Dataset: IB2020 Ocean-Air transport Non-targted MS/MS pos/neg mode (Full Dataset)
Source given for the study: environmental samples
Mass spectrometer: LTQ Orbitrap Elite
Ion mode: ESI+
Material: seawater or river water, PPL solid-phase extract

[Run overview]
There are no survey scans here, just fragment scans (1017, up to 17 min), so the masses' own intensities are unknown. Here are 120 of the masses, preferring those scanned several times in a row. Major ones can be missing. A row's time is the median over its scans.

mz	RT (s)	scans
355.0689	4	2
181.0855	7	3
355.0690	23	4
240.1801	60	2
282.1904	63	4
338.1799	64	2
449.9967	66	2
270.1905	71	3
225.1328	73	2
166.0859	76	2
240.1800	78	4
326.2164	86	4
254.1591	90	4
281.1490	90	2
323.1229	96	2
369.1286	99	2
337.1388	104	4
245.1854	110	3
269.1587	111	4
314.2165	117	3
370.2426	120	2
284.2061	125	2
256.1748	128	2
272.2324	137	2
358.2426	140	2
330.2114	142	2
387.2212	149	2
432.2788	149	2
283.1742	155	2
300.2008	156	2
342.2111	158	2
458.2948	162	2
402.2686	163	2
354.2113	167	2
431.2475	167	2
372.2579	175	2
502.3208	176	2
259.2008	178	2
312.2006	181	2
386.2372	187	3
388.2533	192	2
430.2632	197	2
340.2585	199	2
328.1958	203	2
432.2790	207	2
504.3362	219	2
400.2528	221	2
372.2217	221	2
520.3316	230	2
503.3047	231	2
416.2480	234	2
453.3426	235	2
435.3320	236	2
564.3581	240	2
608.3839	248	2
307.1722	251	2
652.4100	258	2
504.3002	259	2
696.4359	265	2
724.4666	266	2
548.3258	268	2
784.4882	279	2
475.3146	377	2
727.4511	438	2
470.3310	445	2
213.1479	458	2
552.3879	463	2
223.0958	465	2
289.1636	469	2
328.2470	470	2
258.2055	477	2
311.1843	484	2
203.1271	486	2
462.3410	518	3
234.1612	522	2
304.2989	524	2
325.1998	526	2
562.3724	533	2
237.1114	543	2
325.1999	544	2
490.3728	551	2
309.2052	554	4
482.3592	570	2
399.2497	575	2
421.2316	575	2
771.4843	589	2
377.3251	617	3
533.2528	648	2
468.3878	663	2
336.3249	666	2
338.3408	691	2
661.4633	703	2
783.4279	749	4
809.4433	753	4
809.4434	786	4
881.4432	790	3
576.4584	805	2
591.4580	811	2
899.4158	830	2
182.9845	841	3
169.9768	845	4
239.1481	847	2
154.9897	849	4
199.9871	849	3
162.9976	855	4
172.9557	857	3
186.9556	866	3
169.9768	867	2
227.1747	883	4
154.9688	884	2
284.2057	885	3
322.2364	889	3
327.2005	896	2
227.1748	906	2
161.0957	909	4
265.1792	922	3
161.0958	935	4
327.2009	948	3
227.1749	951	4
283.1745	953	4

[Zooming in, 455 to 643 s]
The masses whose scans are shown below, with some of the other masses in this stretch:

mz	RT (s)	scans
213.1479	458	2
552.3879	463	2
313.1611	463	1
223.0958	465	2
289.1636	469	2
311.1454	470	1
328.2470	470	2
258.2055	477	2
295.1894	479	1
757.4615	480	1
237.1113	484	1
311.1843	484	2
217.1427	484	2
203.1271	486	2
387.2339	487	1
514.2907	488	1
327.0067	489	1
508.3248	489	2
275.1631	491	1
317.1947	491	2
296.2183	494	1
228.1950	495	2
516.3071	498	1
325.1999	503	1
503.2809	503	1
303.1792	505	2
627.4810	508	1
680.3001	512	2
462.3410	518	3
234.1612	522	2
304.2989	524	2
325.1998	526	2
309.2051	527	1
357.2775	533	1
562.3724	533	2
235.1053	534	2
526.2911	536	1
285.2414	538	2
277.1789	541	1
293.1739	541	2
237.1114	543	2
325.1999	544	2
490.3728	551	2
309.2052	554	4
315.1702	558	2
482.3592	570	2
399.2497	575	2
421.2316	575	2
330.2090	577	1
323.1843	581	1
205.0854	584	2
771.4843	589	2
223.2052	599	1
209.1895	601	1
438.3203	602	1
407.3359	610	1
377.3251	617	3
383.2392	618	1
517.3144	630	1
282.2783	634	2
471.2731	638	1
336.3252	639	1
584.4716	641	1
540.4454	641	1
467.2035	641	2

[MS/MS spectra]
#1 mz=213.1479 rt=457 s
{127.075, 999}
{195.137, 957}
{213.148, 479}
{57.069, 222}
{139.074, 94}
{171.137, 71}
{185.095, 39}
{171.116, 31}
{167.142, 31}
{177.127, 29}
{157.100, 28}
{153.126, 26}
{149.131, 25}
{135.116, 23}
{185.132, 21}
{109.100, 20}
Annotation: Composition C12H21O3+; not identified further. Estimated probability 1.00.

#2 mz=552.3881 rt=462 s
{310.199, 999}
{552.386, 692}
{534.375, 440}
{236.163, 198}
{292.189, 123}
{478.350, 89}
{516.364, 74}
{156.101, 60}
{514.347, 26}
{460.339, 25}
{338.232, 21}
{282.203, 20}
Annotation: Best ion formula, uncertain: C31H54NO7+. Estimated probability 0.84.

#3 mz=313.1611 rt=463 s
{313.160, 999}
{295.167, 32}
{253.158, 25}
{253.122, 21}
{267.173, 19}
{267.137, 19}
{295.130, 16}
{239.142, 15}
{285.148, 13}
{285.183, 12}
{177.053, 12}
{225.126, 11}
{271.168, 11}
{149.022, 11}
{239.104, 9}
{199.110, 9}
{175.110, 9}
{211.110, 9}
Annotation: No confident match or formula.

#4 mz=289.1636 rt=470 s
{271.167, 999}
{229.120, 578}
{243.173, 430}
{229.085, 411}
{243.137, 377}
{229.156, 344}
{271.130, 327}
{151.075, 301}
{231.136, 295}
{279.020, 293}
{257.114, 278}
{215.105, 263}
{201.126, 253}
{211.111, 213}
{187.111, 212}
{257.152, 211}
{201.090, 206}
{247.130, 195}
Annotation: Best ion formula, uncertain: C14H25O6+. The call may need more than this one scan.

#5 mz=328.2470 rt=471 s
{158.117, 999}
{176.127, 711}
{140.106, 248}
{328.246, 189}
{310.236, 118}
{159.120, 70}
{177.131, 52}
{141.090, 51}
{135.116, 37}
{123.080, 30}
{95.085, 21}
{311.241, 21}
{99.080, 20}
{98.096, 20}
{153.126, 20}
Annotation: Level 2: C18H33NO4 | [M+H]+ | CC(C)CC1NC(=O)CCCCCCCC(C)OC(=O)CC1O

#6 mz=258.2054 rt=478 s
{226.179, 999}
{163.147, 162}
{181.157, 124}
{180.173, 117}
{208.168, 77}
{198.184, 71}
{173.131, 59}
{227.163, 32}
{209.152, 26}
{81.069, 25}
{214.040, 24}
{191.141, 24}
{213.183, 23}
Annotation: Ion C14H28NO3+, likely [M+H]+ of C14H27NO3; structure open. Estimated probability 0.98. Likely class: Fatty Acyls.
Candidates for C14H27NO3 [M+H]+, with the chance of each: COC(=O)CCCCCCCCCCCC(N)=O (in silico) (9%); 14-amino-14-oxotetradecanoic acid, NC(=O)CCCCCCCCCCCCC(=O)O (in silico) (3%); other (88%)

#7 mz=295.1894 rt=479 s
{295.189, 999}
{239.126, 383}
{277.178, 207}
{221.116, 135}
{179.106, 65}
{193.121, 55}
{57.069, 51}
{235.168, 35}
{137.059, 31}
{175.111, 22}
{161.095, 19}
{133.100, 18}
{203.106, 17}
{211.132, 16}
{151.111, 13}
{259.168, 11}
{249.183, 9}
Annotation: Composition C17H27O4+; not identified further. Estimated probability 1.00.

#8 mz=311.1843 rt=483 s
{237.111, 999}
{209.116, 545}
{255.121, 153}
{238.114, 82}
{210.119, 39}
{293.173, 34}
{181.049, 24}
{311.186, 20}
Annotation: Best ion formula, uncertain: C17H27O5+. Estimated probability 0.83.

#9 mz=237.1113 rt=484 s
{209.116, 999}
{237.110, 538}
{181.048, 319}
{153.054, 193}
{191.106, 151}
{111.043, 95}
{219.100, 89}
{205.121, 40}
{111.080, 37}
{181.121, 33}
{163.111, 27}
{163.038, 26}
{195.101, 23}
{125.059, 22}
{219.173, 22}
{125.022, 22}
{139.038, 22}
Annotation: Composition C13H17O4+; not identified further. Estimated probability 0.99.

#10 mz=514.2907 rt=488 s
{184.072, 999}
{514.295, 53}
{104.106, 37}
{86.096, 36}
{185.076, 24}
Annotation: Fragments are those of a lysophosphatidylcholine. Mass fits LPC 18:5, C26H44NO7P, as [M+H]+.

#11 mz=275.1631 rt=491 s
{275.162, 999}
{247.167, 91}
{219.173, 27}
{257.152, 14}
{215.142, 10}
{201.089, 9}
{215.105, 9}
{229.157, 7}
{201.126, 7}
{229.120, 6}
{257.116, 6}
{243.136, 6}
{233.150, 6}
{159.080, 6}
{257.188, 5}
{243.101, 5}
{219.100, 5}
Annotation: Composition C17H23O3+; not identified further. Estimated probability 1.00.

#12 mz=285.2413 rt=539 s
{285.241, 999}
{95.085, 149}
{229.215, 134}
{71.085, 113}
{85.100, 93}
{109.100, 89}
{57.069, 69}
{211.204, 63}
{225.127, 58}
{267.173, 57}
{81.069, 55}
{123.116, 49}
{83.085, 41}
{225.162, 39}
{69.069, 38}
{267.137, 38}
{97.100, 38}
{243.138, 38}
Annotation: Composition C17H33O3+; not identified further. Estimated probability 1.00.

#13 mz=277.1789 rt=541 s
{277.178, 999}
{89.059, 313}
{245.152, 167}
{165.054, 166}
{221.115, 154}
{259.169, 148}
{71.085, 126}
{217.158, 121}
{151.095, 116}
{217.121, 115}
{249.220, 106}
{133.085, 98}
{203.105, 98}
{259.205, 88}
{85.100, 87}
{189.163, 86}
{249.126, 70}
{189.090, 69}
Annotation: Ion C17H25O3+, likely [M+H]+ of C17H24O3; structure open. Estimated probability 0.92.
Candidates for C17H24O3 [M+H]+, with the chance of each: 3,5-Di-tert-butyl-4-hydroxycinnamic acid, (E)-, CC(C)(C)c1cc(C=CC(=O)O)cc(C(C)(C)C)c1O (38%); COC(C(=O)O)c1ccc2c(c1)C(C)(C)CCC2(C)C (4%); other (58%)

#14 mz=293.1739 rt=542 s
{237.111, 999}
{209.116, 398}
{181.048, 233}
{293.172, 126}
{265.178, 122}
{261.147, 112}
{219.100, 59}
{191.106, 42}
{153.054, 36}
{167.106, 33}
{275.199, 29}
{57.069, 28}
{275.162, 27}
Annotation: Ion C17H25O4+, likely [M+H]+ of C17H24O4; structure open. Estimated probability 0.82.

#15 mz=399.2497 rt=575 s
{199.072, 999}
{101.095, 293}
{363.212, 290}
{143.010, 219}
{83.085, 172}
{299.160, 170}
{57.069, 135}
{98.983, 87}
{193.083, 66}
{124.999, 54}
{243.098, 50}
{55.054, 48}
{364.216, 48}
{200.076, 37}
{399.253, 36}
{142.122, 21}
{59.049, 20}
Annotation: [M+H]+, C18H39O7P, CCCCOCCOP(=O)(OCCOCCCC)OCCOCCCC, Tri(butoxyethyl)phosphate [level 2] No standard was run, so an isomer is possible. Class: Organic phosphoric acids and derivatives.

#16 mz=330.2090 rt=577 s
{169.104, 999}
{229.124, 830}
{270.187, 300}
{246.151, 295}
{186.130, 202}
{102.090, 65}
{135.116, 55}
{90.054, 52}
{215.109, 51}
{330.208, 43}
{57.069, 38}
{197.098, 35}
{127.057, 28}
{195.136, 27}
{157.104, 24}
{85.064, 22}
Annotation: Ion C17H32NO3S+, likely [M+H]+ of C17H31NO3S; structure open. Estimated probability 0.92. Likely class: Carboxylic acids and derivatives.

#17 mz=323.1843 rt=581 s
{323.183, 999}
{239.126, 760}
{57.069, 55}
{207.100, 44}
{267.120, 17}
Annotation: Best ion formula, uncertain: C18H27O5+. Estimated probability 0.80.
Candidates for C18H26O5 [M+H]+, with the chance of each: C=C1CC2(COC(=O)C(C)(C)C)CC1C(=O)CC2CC(=O)OC (6%); COC(=O)CCCC=CCC1=CC(OC2CCCCO2)CC1=O (4%); other (90%)

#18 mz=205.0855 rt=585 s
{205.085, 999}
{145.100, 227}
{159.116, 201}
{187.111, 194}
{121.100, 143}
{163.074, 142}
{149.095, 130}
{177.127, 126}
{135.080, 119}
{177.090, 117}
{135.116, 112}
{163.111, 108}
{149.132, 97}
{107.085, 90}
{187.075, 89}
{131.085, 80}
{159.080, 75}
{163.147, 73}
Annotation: Composition C12H13O3+; not identified further. Estimated probability 0.99.

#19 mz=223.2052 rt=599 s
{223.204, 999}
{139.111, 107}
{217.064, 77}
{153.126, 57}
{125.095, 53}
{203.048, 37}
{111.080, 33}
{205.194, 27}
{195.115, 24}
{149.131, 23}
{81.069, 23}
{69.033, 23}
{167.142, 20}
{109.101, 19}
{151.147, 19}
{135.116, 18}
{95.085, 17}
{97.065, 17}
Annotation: Ion C15H27O+, likely [M+H]+ of C15H26O; structure open. Estimated probability 0.94.

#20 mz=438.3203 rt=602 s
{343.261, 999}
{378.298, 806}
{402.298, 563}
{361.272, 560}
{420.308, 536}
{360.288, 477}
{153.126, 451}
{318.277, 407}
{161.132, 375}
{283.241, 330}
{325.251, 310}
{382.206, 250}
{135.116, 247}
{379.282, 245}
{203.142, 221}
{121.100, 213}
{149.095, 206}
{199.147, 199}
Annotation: Composition C25H44NO5+; not identified further. Estimated probability 0.99.

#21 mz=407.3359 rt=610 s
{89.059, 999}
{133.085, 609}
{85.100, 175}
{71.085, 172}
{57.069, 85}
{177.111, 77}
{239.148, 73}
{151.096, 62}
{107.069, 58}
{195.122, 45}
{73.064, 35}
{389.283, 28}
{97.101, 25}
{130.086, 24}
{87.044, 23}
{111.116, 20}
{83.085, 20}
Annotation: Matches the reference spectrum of Laureth-5. Formula C22H46O6, ion [M+H]+, structure CCCCCCCCCCCCOCCOCCOCCOCCOCCO. Branching and double-bond position are not determined by this spectrum. (Organooxygen compounds)

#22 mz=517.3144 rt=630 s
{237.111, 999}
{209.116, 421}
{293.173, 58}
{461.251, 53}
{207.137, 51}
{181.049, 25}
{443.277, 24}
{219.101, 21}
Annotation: Ion C30H45O7+, likely [M+H]+ of C30H44O7; structure open. Estimated probability 0.72.

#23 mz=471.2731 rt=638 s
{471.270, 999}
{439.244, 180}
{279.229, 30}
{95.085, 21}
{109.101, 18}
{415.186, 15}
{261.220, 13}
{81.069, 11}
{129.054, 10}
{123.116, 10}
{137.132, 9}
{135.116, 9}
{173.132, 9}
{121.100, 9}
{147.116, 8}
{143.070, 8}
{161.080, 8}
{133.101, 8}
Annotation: Best ion formula, uncertain: C28H39O6+. Estimated probability 0.58.
Candidates for C28H38O6 [M+H]+, with the chance of each: methyl lucidenate F, COC(=O)CCC(C)C1CC(=O)C2(C)C3=C(C(=O)CC12C)C1(C)CCC(=O)C(C)(C)C1CC3=O (27%); other (73%)

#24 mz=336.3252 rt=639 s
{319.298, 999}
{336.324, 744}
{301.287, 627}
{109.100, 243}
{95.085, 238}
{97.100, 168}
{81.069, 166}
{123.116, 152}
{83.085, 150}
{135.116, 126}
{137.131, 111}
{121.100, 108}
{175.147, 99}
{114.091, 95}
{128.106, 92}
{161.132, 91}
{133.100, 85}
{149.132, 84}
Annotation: Composition C22H42NO+; not identified further. Estimated probability 0.99.

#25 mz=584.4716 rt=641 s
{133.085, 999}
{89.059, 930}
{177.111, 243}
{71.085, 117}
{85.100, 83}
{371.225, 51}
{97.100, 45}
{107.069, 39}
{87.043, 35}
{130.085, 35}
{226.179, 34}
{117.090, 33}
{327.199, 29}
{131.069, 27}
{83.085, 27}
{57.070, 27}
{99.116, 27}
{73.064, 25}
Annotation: Ion C30H66NO9+, likely [M+NH4]+ of C30H62O9; structure open. Estimated probability 0.97. Likely class: Organooxygen compounds.
Candidates for C30H62O9 [M+NH4]+, with the chance of each: CCCCCCCCCCCCCCOCCOCCOCCOCCOCCOCCOCCOCCO (53%); other (47%)

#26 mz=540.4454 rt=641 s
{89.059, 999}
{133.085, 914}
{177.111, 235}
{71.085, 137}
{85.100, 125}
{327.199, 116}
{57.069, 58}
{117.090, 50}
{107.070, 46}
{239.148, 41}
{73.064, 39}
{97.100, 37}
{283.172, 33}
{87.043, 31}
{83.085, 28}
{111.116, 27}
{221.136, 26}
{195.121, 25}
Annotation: Ion C28H62NO8+, likely [M+NH4]+ of C28H58O8; structure open. Estimated probability 0.99. Likely class: Organooxygen compounds.
Candidates for C28H58O8 [M+NH4]+, with the chance of each: CCCCCCCCCCCCCCOCCOCCOCCOCCOCCOCCOCCO (53%); other (47%)

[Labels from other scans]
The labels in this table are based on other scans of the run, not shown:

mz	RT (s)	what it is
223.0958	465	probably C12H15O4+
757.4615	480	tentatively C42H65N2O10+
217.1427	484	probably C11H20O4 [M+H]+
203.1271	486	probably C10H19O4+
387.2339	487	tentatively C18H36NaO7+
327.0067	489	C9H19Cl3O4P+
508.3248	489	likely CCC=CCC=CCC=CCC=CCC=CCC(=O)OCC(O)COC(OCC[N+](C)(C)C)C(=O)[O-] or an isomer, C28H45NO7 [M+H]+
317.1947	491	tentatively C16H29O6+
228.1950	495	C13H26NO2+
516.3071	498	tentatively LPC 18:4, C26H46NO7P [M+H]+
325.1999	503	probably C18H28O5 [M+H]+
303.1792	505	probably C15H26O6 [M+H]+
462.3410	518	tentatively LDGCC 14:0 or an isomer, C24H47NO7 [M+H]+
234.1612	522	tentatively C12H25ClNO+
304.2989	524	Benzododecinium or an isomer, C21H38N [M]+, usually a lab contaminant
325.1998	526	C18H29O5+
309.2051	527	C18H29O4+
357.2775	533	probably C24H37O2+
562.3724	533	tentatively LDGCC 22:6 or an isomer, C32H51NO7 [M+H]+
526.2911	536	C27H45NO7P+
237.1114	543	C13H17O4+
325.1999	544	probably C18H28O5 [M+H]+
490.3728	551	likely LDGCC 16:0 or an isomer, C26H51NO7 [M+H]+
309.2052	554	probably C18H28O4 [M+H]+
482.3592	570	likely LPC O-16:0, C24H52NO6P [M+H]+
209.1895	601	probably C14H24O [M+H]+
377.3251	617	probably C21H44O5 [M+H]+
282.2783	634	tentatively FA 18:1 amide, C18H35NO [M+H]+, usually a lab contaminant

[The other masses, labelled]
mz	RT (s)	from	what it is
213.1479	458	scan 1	C12H21O3+
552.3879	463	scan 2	tentatively C31H54NO7+
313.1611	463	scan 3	unlabelled
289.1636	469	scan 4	tentatively C14H25O6+
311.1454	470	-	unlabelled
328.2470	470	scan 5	putatively CC(C)CC1NC(=O)CCCCCCCC(C)OC(=O)CC1O, C18H33NO4 [M+H]+
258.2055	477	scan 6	probably C14H27NO3 [M+H]+
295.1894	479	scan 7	C17H27O4+
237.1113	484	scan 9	C13H17O4+
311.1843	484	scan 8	tentatively C17H27O5+
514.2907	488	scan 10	LPC 18:5, C26H44NO7P [M+H]+
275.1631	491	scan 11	C17H23O3+
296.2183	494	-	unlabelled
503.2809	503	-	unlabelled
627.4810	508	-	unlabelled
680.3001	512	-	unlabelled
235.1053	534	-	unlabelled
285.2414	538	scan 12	C17H33O3+
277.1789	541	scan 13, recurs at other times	probably C17H24O3 [M+H]+ (perhaps background, or a peak's tail)
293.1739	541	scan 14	probably C17H24O4 [M+H]+
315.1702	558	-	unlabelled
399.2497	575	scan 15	putatively Tri(butoxyethyl)phosphate, C18H39O7P [M+H]+, usually a lab contaminant
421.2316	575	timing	probably [M+Na]+ of the molecule that gives 399.2497 (putatively Tri(butoxyethyl)phosphate), usually a lab contaminant
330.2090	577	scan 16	probably C17H31NO3S [M+H]+
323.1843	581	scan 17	tentatively C18H27O5+
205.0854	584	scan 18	C12H13O3+
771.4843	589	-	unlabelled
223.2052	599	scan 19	probably C15H26O [M+H]+
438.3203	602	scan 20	C25H44NO5+
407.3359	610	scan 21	putatively Laureth-5 or an isomer, C22H46O6 [M+H]+, usually a lab contaminant
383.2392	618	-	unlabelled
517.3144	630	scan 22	probably C30H44O7 [M+H]+
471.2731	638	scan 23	tentatively C28H39O6+
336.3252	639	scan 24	C22H42NO+
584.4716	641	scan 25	probably C30H62O9 [M+NH4]+
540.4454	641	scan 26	probably C28H58O8 [M+NH4]+
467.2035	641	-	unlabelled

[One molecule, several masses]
- At 575 s, 2 masses probably come from one molecule, putatively Tri(butoxyethyl)phosphate (C18H39O7P), usually a lab contaminant: 399.2497 [M+H]+ and 421.2316 [M+Na]+.